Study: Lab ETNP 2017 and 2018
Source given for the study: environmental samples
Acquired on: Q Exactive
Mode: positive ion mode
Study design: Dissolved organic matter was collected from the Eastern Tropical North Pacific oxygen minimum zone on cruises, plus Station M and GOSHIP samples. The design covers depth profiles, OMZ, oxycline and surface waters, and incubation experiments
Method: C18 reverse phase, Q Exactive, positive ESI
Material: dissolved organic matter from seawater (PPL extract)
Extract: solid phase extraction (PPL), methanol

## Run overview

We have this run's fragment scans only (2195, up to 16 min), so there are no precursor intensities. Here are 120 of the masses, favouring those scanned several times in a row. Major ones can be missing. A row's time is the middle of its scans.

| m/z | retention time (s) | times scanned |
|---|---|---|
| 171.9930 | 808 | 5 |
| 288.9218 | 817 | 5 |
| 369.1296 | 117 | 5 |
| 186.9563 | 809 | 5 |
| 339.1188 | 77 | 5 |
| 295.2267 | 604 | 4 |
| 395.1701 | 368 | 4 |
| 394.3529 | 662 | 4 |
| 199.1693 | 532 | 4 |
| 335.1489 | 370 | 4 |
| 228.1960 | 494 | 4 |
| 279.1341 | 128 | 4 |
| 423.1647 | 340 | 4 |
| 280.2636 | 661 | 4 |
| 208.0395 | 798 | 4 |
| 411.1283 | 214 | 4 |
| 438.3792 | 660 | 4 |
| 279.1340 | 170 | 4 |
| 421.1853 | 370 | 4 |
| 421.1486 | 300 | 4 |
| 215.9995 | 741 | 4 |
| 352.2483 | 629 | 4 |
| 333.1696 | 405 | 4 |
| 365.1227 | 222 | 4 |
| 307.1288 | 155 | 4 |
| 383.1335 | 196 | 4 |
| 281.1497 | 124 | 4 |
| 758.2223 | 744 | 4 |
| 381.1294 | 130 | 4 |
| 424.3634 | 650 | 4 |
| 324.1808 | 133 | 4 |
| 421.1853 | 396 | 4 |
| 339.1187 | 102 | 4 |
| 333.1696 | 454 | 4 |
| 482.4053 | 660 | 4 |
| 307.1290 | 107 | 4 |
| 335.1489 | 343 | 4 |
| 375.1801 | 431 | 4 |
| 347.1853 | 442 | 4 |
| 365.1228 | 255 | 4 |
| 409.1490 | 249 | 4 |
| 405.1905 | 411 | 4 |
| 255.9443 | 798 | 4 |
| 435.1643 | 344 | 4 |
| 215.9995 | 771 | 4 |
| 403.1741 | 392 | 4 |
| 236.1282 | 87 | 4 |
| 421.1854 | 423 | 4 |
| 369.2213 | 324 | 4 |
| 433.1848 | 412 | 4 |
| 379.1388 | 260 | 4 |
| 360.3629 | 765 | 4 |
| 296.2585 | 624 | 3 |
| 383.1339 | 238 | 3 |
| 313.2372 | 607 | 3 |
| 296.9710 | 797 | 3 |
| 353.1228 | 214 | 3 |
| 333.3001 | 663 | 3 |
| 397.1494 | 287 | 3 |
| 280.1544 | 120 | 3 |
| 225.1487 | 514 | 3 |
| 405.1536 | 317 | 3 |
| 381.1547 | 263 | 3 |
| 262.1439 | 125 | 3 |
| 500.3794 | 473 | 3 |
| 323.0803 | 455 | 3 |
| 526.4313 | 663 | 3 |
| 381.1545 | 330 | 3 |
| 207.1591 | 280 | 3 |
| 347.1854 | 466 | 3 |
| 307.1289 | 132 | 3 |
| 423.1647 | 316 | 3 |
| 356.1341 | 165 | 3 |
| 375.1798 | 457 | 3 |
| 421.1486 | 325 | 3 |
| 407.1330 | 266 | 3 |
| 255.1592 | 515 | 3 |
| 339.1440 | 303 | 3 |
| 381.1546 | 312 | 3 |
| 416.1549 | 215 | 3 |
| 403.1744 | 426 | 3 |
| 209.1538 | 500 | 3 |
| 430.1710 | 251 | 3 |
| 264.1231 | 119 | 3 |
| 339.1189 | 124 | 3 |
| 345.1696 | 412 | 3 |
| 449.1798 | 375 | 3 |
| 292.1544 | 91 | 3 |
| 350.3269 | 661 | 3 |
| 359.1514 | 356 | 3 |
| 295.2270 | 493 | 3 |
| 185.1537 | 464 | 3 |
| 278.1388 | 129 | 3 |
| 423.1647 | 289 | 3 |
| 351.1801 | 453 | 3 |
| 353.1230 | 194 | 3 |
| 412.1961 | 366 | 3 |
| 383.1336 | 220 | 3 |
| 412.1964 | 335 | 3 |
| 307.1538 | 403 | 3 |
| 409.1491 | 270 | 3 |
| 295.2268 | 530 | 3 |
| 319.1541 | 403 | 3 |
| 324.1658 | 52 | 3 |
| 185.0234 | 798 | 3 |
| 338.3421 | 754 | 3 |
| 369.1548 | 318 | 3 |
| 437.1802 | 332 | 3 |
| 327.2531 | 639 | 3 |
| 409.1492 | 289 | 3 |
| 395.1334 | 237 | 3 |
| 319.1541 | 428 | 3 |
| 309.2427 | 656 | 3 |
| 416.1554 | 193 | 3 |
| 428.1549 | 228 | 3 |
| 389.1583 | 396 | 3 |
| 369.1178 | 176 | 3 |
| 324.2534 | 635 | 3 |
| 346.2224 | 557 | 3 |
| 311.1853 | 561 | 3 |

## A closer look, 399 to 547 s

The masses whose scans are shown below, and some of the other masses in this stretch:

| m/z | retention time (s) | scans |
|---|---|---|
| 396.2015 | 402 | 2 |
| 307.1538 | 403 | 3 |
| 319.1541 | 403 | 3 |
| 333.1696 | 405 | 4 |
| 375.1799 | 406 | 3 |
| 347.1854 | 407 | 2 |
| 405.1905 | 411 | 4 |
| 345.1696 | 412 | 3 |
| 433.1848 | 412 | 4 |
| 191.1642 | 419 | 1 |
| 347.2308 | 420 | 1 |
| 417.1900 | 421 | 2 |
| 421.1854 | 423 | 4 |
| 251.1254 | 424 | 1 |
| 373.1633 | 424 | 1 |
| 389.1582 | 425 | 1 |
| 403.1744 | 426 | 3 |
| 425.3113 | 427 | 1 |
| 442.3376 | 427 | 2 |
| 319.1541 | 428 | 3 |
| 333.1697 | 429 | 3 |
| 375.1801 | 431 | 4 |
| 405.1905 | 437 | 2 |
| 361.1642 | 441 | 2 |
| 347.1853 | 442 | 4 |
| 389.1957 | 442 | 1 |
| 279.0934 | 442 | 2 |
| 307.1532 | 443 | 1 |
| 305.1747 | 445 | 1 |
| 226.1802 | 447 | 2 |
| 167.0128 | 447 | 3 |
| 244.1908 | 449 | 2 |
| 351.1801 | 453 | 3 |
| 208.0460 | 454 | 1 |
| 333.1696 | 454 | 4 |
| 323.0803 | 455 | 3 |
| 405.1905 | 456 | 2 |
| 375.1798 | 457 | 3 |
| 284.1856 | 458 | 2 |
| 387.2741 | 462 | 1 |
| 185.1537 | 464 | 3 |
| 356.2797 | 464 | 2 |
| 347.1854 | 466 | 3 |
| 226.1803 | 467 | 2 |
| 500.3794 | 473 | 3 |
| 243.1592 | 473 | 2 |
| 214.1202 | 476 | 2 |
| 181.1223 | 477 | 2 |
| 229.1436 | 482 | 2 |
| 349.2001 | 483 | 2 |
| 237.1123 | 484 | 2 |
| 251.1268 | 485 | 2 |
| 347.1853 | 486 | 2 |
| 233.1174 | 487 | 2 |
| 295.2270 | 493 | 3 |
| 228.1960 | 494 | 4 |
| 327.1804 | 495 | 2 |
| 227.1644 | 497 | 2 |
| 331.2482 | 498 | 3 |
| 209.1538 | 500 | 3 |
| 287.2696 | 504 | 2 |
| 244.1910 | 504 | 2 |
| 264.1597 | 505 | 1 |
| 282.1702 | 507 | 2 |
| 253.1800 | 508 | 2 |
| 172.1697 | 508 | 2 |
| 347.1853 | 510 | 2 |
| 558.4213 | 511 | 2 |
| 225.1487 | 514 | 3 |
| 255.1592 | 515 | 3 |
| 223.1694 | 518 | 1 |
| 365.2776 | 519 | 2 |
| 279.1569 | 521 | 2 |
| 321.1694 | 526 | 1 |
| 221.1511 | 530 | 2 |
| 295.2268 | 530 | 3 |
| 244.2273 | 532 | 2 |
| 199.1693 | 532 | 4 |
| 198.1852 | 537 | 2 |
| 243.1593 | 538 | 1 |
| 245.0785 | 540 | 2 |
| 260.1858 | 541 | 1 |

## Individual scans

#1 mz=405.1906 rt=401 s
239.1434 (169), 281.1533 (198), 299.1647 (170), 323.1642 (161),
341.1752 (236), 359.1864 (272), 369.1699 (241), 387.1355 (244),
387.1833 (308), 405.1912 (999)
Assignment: Likely formula C22H28O7 ([M+H]+, ion C22H29O7+). Estimated probability 0.79.
Annotated peaks: 239.1434 C17H19O+ | 281.1533 C19H21O2+ | 299.1647 C19H23O3+ | 323.1642 C21H23O3+ | 341.1752 C21H25O4+ loss of CH2O2 + H2O | 359.1864 C21H27O5+ loss of CH2O2 | 369.1699 C22H25O5+ loss of 2 H2O | 405.1912 C22H29O7+ precursor

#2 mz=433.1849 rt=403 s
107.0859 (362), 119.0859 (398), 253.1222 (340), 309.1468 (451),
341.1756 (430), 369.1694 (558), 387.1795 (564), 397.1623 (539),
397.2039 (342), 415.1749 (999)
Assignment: Precursor loses H2O to 415.1749, CH2O2 to 387.1795, CH2O2 + H2O to 369.1694, C6H12O6 to 253.1222. By mass alone: 119.0859 C9H11+, 107.0859 C8H11+. Ranked ion formulas (unconfirmed): C22H26N4NaO4+ 0.20. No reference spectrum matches.

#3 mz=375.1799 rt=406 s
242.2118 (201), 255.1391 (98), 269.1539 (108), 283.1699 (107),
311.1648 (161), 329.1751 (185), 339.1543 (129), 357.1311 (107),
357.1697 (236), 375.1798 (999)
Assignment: Tentative composition C21H27O6+. Estimated probability 0.79.
Annotated peaks: 255.1391 C17H19O2+ | 269.1539 C18H21O2+ | 283.1699 C19H23O2+ loss of C2H4O4 | 311.1648 C20H23O3+ loss of CH2O2 + H2O | 329.1751 C20H25O4+ loss of CH2O2 | 357.1697 C21H25O5+ loss of H2O | 375.1798 C21H27O6+ precursor

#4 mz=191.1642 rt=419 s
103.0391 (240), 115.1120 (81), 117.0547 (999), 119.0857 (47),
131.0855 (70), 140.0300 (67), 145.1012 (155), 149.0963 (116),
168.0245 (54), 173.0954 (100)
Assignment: Tentative composition C10H23O3+. Another ion of the same compound would help confirm this. Some main peaks are unassigned, so the spectrum may be mixed.

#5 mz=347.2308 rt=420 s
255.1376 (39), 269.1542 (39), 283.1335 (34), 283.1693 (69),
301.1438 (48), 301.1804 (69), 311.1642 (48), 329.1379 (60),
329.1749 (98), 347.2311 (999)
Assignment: Formula: undetermined. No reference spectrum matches.

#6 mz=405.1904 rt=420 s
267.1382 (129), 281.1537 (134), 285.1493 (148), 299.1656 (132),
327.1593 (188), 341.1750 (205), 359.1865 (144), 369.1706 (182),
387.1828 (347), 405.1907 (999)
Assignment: Likely formula C22H28O7 ([M+H]+, ion C22H29O7+). Estimated probability 0.84.
Annotated peaks: 267.1382 C18H19O2+ | 281.1537 C19H21O2+ | 285.1493 C18H21O3+ | 327.1593 C20H23O4+ loss of C2H6O3 | 341.1750 C21H25O4+ loss of CH2O2 + H2O | 359.1865 C21H27O5+ loss of CH2O2 | 369.1706 C22H25O5+ loss of 2 H2O | 405.1907 C22H29O7+ precursor

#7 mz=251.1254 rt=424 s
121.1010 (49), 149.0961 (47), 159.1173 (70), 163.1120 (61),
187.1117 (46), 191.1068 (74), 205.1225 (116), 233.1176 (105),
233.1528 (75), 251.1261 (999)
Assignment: Likely formula C12H20O4 ([M+Na]+, ion C12H20NaO4+). Estimated probability 0.88.
Annotated peaks: 121.1010 C9H13+ | 149.0961 C10H13O+ | 159.1173 C12H15+ | 163.1120 C11H15O+ | 191.1068 C12H15O2+ | 251.1261 C12H20NaO4+ precursor

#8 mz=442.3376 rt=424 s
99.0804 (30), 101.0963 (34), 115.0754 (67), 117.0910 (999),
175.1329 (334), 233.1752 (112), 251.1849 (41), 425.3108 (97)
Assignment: [M+NH4]+ of C21H44O8, probably PPG (7), CC(O)COC(C)COC(C)COC(C)COC(C)COC(C)COC(C)CO. Estimated probability 0.75.
Chance of each structure for C21H44O8 [M+NH4]+: PPG (7), CC(O)COC(C)COC(C)COC(C)COC(C)COC(C)COC(C)CO, p=0.75 | CC(O)COCC(C)OCC(C)OCC(C)OCC(C)OCC(C)OCC(C)O, p=0.04 | something else, p=0.21
Annotated peaks: 115.0754 C6H11O2+ | 117.0910 C6H13O2+ | 175.1329 C9H19O3+ | 233.1752 C12H25O4+ | 251.1849 C12H27O5+ | 425.3108 C21H45O8+ loss of NH3

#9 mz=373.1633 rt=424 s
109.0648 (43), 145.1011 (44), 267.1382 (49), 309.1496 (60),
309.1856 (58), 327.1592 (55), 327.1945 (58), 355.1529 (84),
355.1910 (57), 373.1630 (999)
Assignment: Tentative composition C21H25O6+. May be an in-source fragment. Estimated probability 0.88.
Annotated peaks: 109.0648 C7H9O+ | 145.1011 C11H13+ | 267.1382 C18H19O2+ | 309.1496 C20H21O3+ loss of CH2O2 + H2O | 327.1592 C20H23O4+ loss of CH2O2 | 373.1630 C21H25O6+ precursor

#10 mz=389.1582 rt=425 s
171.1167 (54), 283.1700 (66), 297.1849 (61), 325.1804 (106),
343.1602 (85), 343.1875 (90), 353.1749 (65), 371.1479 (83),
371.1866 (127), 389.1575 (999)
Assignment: Tentative composition C19H26NaO7+. Estimated probability 0.74.
Annotated peaks: 171.1167 C13H15+ | 371.1479 C19H24NaO6+ loss of H2O | 389.1575 C19H26NaO7+ precursor

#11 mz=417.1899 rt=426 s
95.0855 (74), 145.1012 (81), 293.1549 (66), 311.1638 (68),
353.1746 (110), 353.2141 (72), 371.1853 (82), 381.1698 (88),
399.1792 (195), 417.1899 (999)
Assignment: The ion is C23H29O7+. A better scan would help confirm this. Estimated probability 0.91.
Annotated peaks: 95.0855 C7H11+ | 145.1012 C11H13+ | 311.1638 C20H23O3+ | 353.1746 C22H25O4+ loss of CH2O2 + H2O | 371.1853 C22H27O5+ loss of CH2O2 | 381.1698 C23H25O5+ loss of 2 H2O | 399.1792 C23H27O6+ loss of H2O | 417.1899 C23H29O7+ precursor

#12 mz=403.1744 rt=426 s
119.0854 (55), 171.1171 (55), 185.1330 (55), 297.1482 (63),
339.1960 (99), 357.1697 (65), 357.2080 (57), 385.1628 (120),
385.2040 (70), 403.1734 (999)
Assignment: Tentative composition C22H27O7+. A better scan would help confirm this. Estimated probability 0.81.
Annotated peaks: 119.0854 C9H11+ | 171.1171 C13H15+ | 185.1330 C14H17+ | 297.1482 C19H21O3+ | 357.1697 C21H25O5+ loss of CH2O2 | 403.1734 C22H27O7+ precursor

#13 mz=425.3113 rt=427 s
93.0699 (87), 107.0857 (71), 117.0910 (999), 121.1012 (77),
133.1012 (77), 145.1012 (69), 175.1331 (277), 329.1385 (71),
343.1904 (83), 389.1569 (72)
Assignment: Comes out with scan 8, and the two masses fit one molecule, C21H44O8, as [M+NH4]+ there and [M+H]+ here. [M+H]+ of C21H44O8, probably PPG (7), CC(O)COC(C)COC(C)COC(C)COC(C)COC(C)COC(C)CO. Estimated probability 0.79.
Chance of each structure for C21H44O8 [M+H]+: PPG (7), CC(O)COC(C)COC(C)COC(C)COC(C)COC(C)COC(C)CO, p=0.79 | something else, p=0.21
Annotated peaks: 93.0699 C7H9+ | 107.0857 C8H11+ | 117.0910 C6H13O2+ | 121.1012 C9H13+ | 133.1012 C10H13+ | 145.1012 C11H13+ | 175.1331 C9H19O3+

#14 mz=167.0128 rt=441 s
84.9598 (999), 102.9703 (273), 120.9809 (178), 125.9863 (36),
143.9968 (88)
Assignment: Reads as inorganic or metal-containing ion. Estimated probability 0.80.

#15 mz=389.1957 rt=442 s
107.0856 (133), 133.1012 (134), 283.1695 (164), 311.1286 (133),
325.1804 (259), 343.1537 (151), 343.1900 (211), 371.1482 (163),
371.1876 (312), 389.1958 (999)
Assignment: Likely formula C22H28O6 ([M+H]+, ion C22H29O6+). Estimated probability 0.85.
Chance of each structure for C22H28O6 [M+H]+: Quassin, COC1=CC(C)C2CC3OC(=O)CC4C(C)=C(OC)C(=O)C(C2(C)C1=O)C34C, p=0.44 | COC1=CC(C)C2CC3OC(=O)C=C4C(C)C5OCOC5C(C43C)C2(C)C1=O, p=0.10 | CC(C)C12OC1CC1(O)C3(C)CCC4=C(COC4=O)C3CC3OC31C2CC=O, p=0.03 | something else, p=0.43
Annotated peaks: 107.0856 C8H11+ | 133.1012 C10H13+ | 283.1695 C19H23O2+ | 311.1286 C19H19O4+ | 325.1804 C21H25O3+ loss of CH2O2 + H2O | 343.1537 C20H23O5+ loss of C2H6O | 343.1900 C21H27O4+ loss of CH2O2 | 389.1958 C22H29O6+ precursor

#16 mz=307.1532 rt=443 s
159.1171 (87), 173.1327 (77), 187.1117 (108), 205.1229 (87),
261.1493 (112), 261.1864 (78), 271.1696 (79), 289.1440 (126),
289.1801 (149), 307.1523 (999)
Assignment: By mass alone: 173.1327 C13H17+, 159.1171 C12H15+. Formula: undetermined. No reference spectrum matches.

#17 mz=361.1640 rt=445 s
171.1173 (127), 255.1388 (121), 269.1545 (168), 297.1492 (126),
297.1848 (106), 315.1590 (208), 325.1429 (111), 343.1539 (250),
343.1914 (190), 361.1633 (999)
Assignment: Likely formula C20H24O6 ([M+H]+, ion C20H25O6+). Estimated probability 0.86.
Annotated peaks: 171.1173 C13H15+ | 255.1388 C17H19O2+ | 269.1545 C18H21O2+ loss of C2H4O4 | 297.1492 C19H21O3+ loss of CH2O2 + H2O | 315.1590 C19H23O4+ loss of CH2O2 | 325.1429 C20H21O4+ loss of 2 H2O | 343.1539 C20H23O5+ loss of H2O | 361.1633 C20H25O6+ precursor

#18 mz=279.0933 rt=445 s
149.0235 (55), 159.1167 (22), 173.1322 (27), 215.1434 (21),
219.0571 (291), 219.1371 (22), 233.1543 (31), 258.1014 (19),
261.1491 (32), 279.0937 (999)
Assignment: The ion is C18H16OP+.

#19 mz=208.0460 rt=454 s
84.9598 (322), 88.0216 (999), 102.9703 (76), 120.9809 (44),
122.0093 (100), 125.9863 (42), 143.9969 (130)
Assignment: Likely formula C7H13NO2S2 ([M+H]+, ion C7H14NO2S2+). Estimated probability 0.97.
Chance of each structure for C7H13NO2S2 [M+H]+: methyl 3-(dimethylcarbamothioylsulfanyl)propanoate, COC(=O)CCSC(=S)N(C)C, p=0.28 | CC(CC(=O)O)SC(=S)N(C)C (in silico), p=0.07 | something else, p=0.65
Annotated peaks: 88.0216 C3H6NS+ | 122.0093 C3H8NS2+ loss of C4H6O2

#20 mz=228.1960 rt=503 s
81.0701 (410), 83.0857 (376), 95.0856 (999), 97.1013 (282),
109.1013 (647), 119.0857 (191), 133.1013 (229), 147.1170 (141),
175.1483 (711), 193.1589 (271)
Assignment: The ion is C13H26NO2+. Estimated probability 1.00.
Annotated peaks: 81.0701 C6H9+ | 83.0857 C6H11+ | 95.0856 C7H11+ | 97.1013 C7H13+ | 109.1013 C8H13+ | 119.0857 C9H11+ | 133.1013 C10H13+ | 147.1170 C11H15+ | 175.1483 C13H19+ loss of 2 H2O + NH3 | 193.1589 C13H21O+ loss of H2O + NH3

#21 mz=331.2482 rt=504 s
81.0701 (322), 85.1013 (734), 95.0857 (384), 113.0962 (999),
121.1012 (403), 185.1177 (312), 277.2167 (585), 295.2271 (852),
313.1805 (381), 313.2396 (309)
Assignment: Likely formula C18H34O5 ([M+H]+, ion C18H35O5+). Estimated probability 0.93.
Annotated peaks: 81.0701 C6H9+ | 85.1013 C6H13+ | 95.0857 C7H11+ | 113.0962 C7H13O+ | 121.1012 C9H13+ | 185.1177 C10H17O3+ | 277.2167 C18H29O2+ loss of 3 H2O | 295.2271 C18H31O3+ loss of 2 H2O

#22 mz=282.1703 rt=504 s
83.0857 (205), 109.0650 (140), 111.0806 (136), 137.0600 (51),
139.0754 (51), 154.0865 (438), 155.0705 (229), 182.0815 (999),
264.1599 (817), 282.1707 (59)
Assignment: Likely formula C15H23NO4 ([M+H]+, ion C15H24NO4+). Estimated probability 0.93.
Annotated peaks: 83.0857 C6H11+ | 109.0650 C7H9O+ | 111.0806 C7H11O+ | 137.0600 C8H9O2+ | 139.0754 C8H11O2+ | 154.0865 C8H12NO2+ | 155.0705 C8H11O3+ | 182.0815 C9H12NO3+ | 264.1599 C15H22NO3+ loss of H2O | 282.1707 C15H24NO4+ precursor

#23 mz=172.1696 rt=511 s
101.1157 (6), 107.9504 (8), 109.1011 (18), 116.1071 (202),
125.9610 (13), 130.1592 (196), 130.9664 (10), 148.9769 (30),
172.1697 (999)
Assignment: Likely formula C10H21NO ([M+H]+, ion C10H22NO+). Estimated probability 0.98.
Chance of each structure for C10H21NO [M+H]+: N,N-Dibutylacetamide, CCCCN(CCCC)C(C)=O, p=0.17 | something else, p=0.83
Annotated peaks: 109.1011 C8H13+ | 116.1071 C6H14NO+ loss of C4H8 | 130.1592 C8H20N+ loss of C2H2O | 172.1697 C10H22NO+ precursor

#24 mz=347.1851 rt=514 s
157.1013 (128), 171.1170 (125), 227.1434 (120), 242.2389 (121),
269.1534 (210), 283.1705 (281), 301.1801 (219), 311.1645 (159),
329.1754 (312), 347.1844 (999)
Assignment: The ion is C20H27O5+. Estimated probability 1.00.
Annotated peaks: 157.1013 C12H13+ | 171.1170 C13H15+ | 227.1434 C16H19O+ | 269.1534 C18H21O2+ loss of C2H6O3 | 301.1801 C19H25O3+ loss of CH2O2 | 311.1645 C20H23O3+ loss of 2 H2O | 329.1754 C20H25O4+ loss of H2O | 347.1844 C20H27O5+ precursor

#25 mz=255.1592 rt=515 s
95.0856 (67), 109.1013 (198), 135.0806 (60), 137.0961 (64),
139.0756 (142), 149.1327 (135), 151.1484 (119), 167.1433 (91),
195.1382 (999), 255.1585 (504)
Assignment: The ion is C14H23O4+. Estimated probability 0.99.
Annotated peaks: 95.0856 C7H11+ | 109.1013 C8H13+ | 135.0806 C9H11O+ | 137.0961 C9H13O+ | 139.0756 C8H11O2+ | 149.1327 C11H17+ | 151.1484 C11H19+ | 167.1433 C11H19O+ loss of C3H4O3 | 195.1382 C12H19O2+ loss of C2H4O2 | 255.1585 C14H23O4+ precursor

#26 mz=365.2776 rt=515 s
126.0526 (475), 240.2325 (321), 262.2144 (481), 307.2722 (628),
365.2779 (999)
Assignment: Lauramidopropyl betaine, CCCCCCCCCCCC(=O)NCCC[N+](C)(C)CC(=O)[O-] or a close isomer (C19H38N2O3, [M+Na]+). Estimated probability 0.94.
Annotated peaks: 126.0526 C4H9NNaO2+ | 240.2325 C15H30NO+ | 262.2144 C15H29NNaO+ | 307.2722 C17H36N2NaO+ loss of C2H2O2 | 365.2779 C19H38N2NaO3+ precursor

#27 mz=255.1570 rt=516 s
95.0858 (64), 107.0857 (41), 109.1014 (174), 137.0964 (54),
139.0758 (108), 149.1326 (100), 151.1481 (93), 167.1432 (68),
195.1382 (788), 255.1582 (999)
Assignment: Tentative composition C12H24NaO4+. Estimated probability 0.80.
Annotated peaks: 95.0858 C7H11+ | 107.0857 C8H11+ | 109.1014 C8H13+ | 137.0964 C9H13O+ | 139.0758 C8H11O2+ | 149.1326 C11H17+ | 151.1481 C11H19+ | 167.1432 C11H19O+ | 195.1382 C12H19O2+ | 255.1582 C12H24NaO4+ precursor

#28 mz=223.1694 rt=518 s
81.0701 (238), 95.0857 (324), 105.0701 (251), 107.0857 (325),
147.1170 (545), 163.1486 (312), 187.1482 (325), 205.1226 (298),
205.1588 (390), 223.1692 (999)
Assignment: The ion is C14H23O2+. Estimated probability 1.00.
Annotated peaks: 81.0701 C6H9+ | 95.0857 C7H11+ | 105.0701 C8H9+ | 107.0857 C8H11+ | 147.1170 C11H15+ loss of C3H8O2 | 163.1486 C12H19+ loss of C2H4O2 | 187.1482 C14H19+ loss of 2 H2O | 205.1588 C14H21O+ loss of H2O | 223.1692 C14H23O2+ precursor

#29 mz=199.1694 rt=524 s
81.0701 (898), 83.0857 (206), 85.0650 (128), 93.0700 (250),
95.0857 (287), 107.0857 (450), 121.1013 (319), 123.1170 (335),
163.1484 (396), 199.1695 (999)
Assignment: The ion is C12H23O2+. Estimated probability 1.00.
Annotated peaks: 81.0701 C6H9+ | 83.0857 C6H11+ | 85.0650 C5H9O+ | 93.0700 C7H9+ | 95.0857 C7H11+ | 107.0857 C8H11+ | 121.1013 C9H13+ | 123.1170 C9H15+ loss of C3H8O2 | 163.1484 C12H19+ loss of 2 H2O | 199.1695 C12H23O2+ precursor

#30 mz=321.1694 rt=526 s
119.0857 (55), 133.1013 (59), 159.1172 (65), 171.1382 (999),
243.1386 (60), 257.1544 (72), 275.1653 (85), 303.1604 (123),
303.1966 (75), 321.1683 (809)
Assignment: Likely formula C18H24O5 ([M+H]+, ion C18H25O5+). Estimated probability 0.80.
Annotated peaks: 119.0857 C9H11+ | 133.1013 C10H13+ | 159.1172 C12H15+ | 171.1382 C10H19O2+ | 243.1386 C16H19O2+ loss of C2H6O3 | 257.1544 C17H21O2+ loss of CH2O2 + H2O | 275.1653 C17H23O3+ loss of CH2O2 | 303.1604 C18H23O4+ loss of H2O | 321.1683 C18H25O5+ precursor

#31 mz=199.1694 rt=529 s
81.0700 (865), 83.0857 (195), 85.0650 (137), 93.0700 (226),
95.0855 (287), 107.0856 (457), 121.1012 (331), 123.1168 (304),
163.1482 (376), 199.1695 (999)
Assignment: The ion is C12H23O2+. Estimated probability 1.00.
Annotated peaks: 81.0700 C6H9+ | 83.0857 C6H11+ | 85.0650 C5H9O+ | 93.0700 C7H9+ | 95.0855 C7H11+ | 107.0856 C8H11+ | 121.1012 C9H13+ | 123.1168 C9H15+ loss of C3H8O2 | 163.1482 C12H19+ loss of 2 H2O | 199.1695 C12H23O2+ precursor

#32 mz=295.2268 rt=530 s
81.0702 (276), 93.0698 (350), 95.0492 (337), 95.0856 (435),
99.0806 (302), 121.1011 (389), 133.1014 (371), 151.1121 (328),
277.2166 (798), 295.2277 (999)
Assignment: The ion is C18H31O3+. Estimated probability 1.00.
Annotated peaks: 81.0702 C6H9+ | 93.0698 C7H9+ | 95.0492 C6H7O+ | 95.0856 C7H11+ | 99.0806 C6H11O+ | 121.1011 C9H13+ | 133.1014 C10H13+ | 151.1121 C10H15O+ | 277.2166 C18H29O2+ loss of H2O | 295.2277 C18H31O3+ precursor

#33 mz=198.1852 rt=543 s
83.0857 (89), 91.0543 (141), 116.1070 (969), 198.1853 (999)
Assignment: Likely formula C12H23NO ([M+H]+, ion C12H24NO+). Estimated probability 0.99.
Chance of each structure for C12H23NO [M+H]+: N-cyclohexylhexanamide, CCCCCC(=O)NC1CCCCC1, p=0.23 | something else, p=0.77
Annotated peaks: 83.0857 C6H11+ | 91.0543 C7H7+ | 116.1070 C6H14NO+ loss of C6H10 | 198.1853 C12H24NO+ precursor

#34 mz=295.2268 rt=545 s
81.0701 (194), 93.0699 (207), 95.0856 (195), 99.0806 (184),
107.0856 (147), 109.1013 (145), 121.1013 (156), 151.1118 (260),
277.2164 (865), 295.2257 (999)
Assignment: The ion is C18H31O3+. Estimated probability 1.00.
Annotated peaks: 81.0701 C6H9+ | 93.0699 C7H9+ | 95.0856 C7H11+ | 99.0806 C6H11O+ | 107.0856 C8H11+ | 109.1013 C8H13+ | 121.1013 C9H13+ | 151.1118 C10H15O+ | 277.2164 C18H29O2+ loss of H2O | 295.2257 C18H31O3+ precursor

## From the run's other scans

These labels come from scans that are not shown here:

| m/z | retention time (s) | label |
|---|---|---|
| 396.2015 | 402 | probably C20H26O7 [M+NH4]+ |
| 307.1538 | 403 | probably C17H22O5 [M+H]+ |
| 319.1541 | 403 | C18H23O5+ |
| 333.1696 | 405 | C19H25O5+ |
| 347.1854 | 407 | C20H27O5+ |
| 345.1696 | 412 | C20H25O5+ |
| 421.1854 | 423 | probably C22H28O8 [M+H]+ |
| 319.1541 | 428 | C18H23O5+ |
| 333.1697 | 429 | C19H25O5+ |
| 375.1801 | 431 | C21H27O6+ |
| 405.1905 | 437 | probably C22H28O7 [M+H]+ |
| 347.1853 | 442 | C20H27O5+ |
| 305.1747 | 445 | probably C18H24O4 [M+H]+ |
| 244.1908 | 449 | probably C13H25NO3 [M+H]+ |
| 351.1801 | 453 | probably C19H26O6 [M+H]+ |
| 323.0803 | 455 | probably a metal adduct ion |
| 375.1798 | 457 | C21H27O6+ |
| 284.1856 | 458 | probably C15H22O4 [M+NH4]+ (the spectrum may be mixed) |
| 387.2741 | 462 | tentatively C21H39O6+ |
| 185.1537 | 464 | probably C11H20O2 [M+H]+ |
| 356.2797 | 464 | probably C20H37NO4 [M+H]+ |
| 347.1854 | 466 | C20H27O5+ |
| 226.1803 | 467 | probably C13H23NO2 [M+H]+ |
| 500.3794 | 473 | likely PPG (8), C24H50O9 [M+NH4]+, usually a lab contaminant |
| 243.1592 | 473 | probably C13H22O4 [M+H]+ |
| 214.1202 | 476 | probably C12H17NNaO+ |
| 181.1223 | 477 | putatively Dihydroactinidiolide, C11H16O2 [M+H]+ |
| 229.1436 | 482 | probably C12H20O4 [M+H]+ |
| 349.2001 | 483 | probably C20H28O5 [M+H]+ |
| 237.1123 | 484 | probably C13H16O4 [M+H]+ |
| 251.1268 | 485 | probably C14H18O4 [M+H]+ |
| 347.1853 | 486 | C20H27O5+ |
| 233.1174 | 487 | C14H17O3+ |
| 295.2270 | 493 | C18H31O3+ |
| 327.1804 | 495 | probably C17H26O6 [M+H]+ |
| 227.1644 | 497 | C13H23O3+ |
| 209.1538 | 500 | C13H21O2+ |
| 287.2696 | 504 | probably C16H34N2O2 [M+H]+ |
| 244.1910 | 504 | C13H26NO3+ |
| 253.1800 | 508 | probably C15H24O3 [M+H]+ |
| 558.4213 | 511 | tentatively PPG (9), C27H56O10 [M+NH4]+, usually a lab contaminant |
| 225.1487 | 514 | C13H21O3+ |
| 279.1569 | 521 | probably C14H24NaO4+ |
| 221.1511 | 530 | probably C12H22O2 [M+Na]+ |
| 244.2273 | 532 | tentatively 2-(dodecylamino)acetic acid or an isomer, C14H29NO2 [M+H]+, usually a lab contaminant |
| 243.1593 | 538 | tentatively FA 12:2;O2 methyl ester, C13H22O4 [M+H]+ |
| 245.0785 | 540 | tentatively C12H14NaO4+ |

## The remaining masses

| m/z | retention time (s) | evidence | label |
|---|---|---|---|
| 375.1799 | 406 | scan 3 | tentatively C21H27O6+ |
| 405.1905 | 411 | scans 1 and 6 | probably C22H28O7 [M+H]+ |
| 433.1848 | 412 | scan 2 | unlabelled |
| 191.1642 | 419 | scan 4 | tentatively C10H23O3+ (the spectrum may be mixed) |
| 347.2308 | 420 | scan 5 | unlabelled |
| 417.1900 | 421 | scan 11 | probably C23H29O7+ |
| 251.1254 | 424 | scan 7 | probably C12H20O4 [M+Na]+ |
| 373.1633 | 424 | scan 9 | tentatively C21H25O6+ |
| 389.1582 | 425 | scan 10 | tentatively C19H26NaO7+ |
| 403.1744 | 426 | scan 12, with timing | probably [M+H-H2O]+ of the molecule that gives 421.1854 (C22H28O8) |
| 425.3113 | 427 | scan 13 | likely PPG (7), C21H44O8 [M+H]+, usually a lab contaminant |
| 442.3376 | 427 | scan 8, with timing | probably [M+NH4]+ of the molecule that gives 425.3113 (likely PPG (7)), usually a lab contaminant |
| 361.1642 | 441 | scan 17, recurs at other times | probably C20H24O6 [M+H]+ (perhaps background, or a peak's tail) |
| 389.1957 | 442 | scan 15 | probably C22H28O6 [M+H]+ |
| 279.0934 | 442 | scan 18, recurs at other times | probably C18H16OP+ (perhaps background, or a peak's tail) |
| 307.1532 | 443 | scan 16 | unlabelled |
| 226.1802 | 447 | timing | probably [M+H-H2O]+ of the molecule that gives 244.1908 (C13H25NO3) |
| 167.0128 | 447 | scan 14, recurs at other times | probably an inorganic or metal-containing ion (perhaps background, or a peak's tail) |
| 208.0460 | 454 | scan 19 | probably C7H13NO2S2 [M+H]+ |
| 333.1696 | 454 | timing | probably [M+H-H2O]+ of the molecule that gives 351.1801 (C19H26O6) |
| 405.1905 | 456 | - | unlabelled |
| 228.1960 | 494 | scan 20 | C13H26NO2+ |
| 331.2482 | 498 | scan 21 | probably C18H34O5 [M+H]+ |
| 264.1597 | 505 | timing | probably [M+H-H2O]+ of the molecule that gives 282.1702 (C15H23NO4) |
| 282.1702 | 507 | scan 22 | probably C15H23NO4 [M+H]+ |
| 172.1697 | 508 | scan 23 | probably C10H21NO [M+H]+ |
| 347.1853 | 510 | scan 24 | C20H27O5+ |
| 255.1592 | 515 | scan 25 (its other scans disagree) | C14H23O4+ |
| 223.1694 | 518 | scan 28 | C14H23O2+ |
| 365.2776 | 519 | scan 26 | Lauramidopropyl betaine or an isomer, C19H38N2O3 [M+Na]+, usually a lab contaminant |
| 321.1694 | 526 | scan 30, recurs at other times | probably C18H24O5 [M+H]+ (perhaps background, or a peak's tail) |
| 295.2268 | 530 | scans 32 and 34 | C18H31O3+ |
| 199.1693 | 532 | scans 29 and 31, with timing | probably [M+H]+ of the molecule that gives 221.1511 (C12H22O2) |
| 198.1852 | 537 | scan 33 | probably C12H23NO [M+H]+ |
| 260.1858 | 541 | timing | probably [M+NH4]+ of the molecule that gives 243.1593 (tentatively FA 12:2;O2 methyl ester) |

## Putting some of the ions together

- At 423 s, 2 masses probably come from one molecule, C22H28O8: 421.1854 [M+H]+ and 403.1744 [M+H-H2O]+.
- At 427 s, 2 masses probably come from one molecule, likely PPG (7) (C21H44O8), usually a lab contaminant: 425.3113 [M+H]+ and 442.3376 [M+NH4]+.
- At 449 s, 2 masses probably come from one molecule, C13H25NO3: 244.1908 [M+H]+ and 226.1802 [M+H-H2O]+.
- At 453 s, 2 masses probably come from one molecule, C19H26O6: 351.1801 [M+H]+ and 333.1696 [M+H-H2O]+.
- At 507 s, 2 masses probably come from one molecule, C15H23NO4: 282.1702 [M+H]+ and 264.1597 [M+H-H2O]+.
- At 530 s, 2 masses probably come from one molecule, C12H22O2: 221.1511 [M+Na]+ and 199.1693 [M+H]+.
- At 538 s, 2 masses probably come from one molecule, tentatively FA 12:2;O2 methyl ester (C13H22O4): 243.1593 [M+H]+ and 260.1858 [M+NH4]+.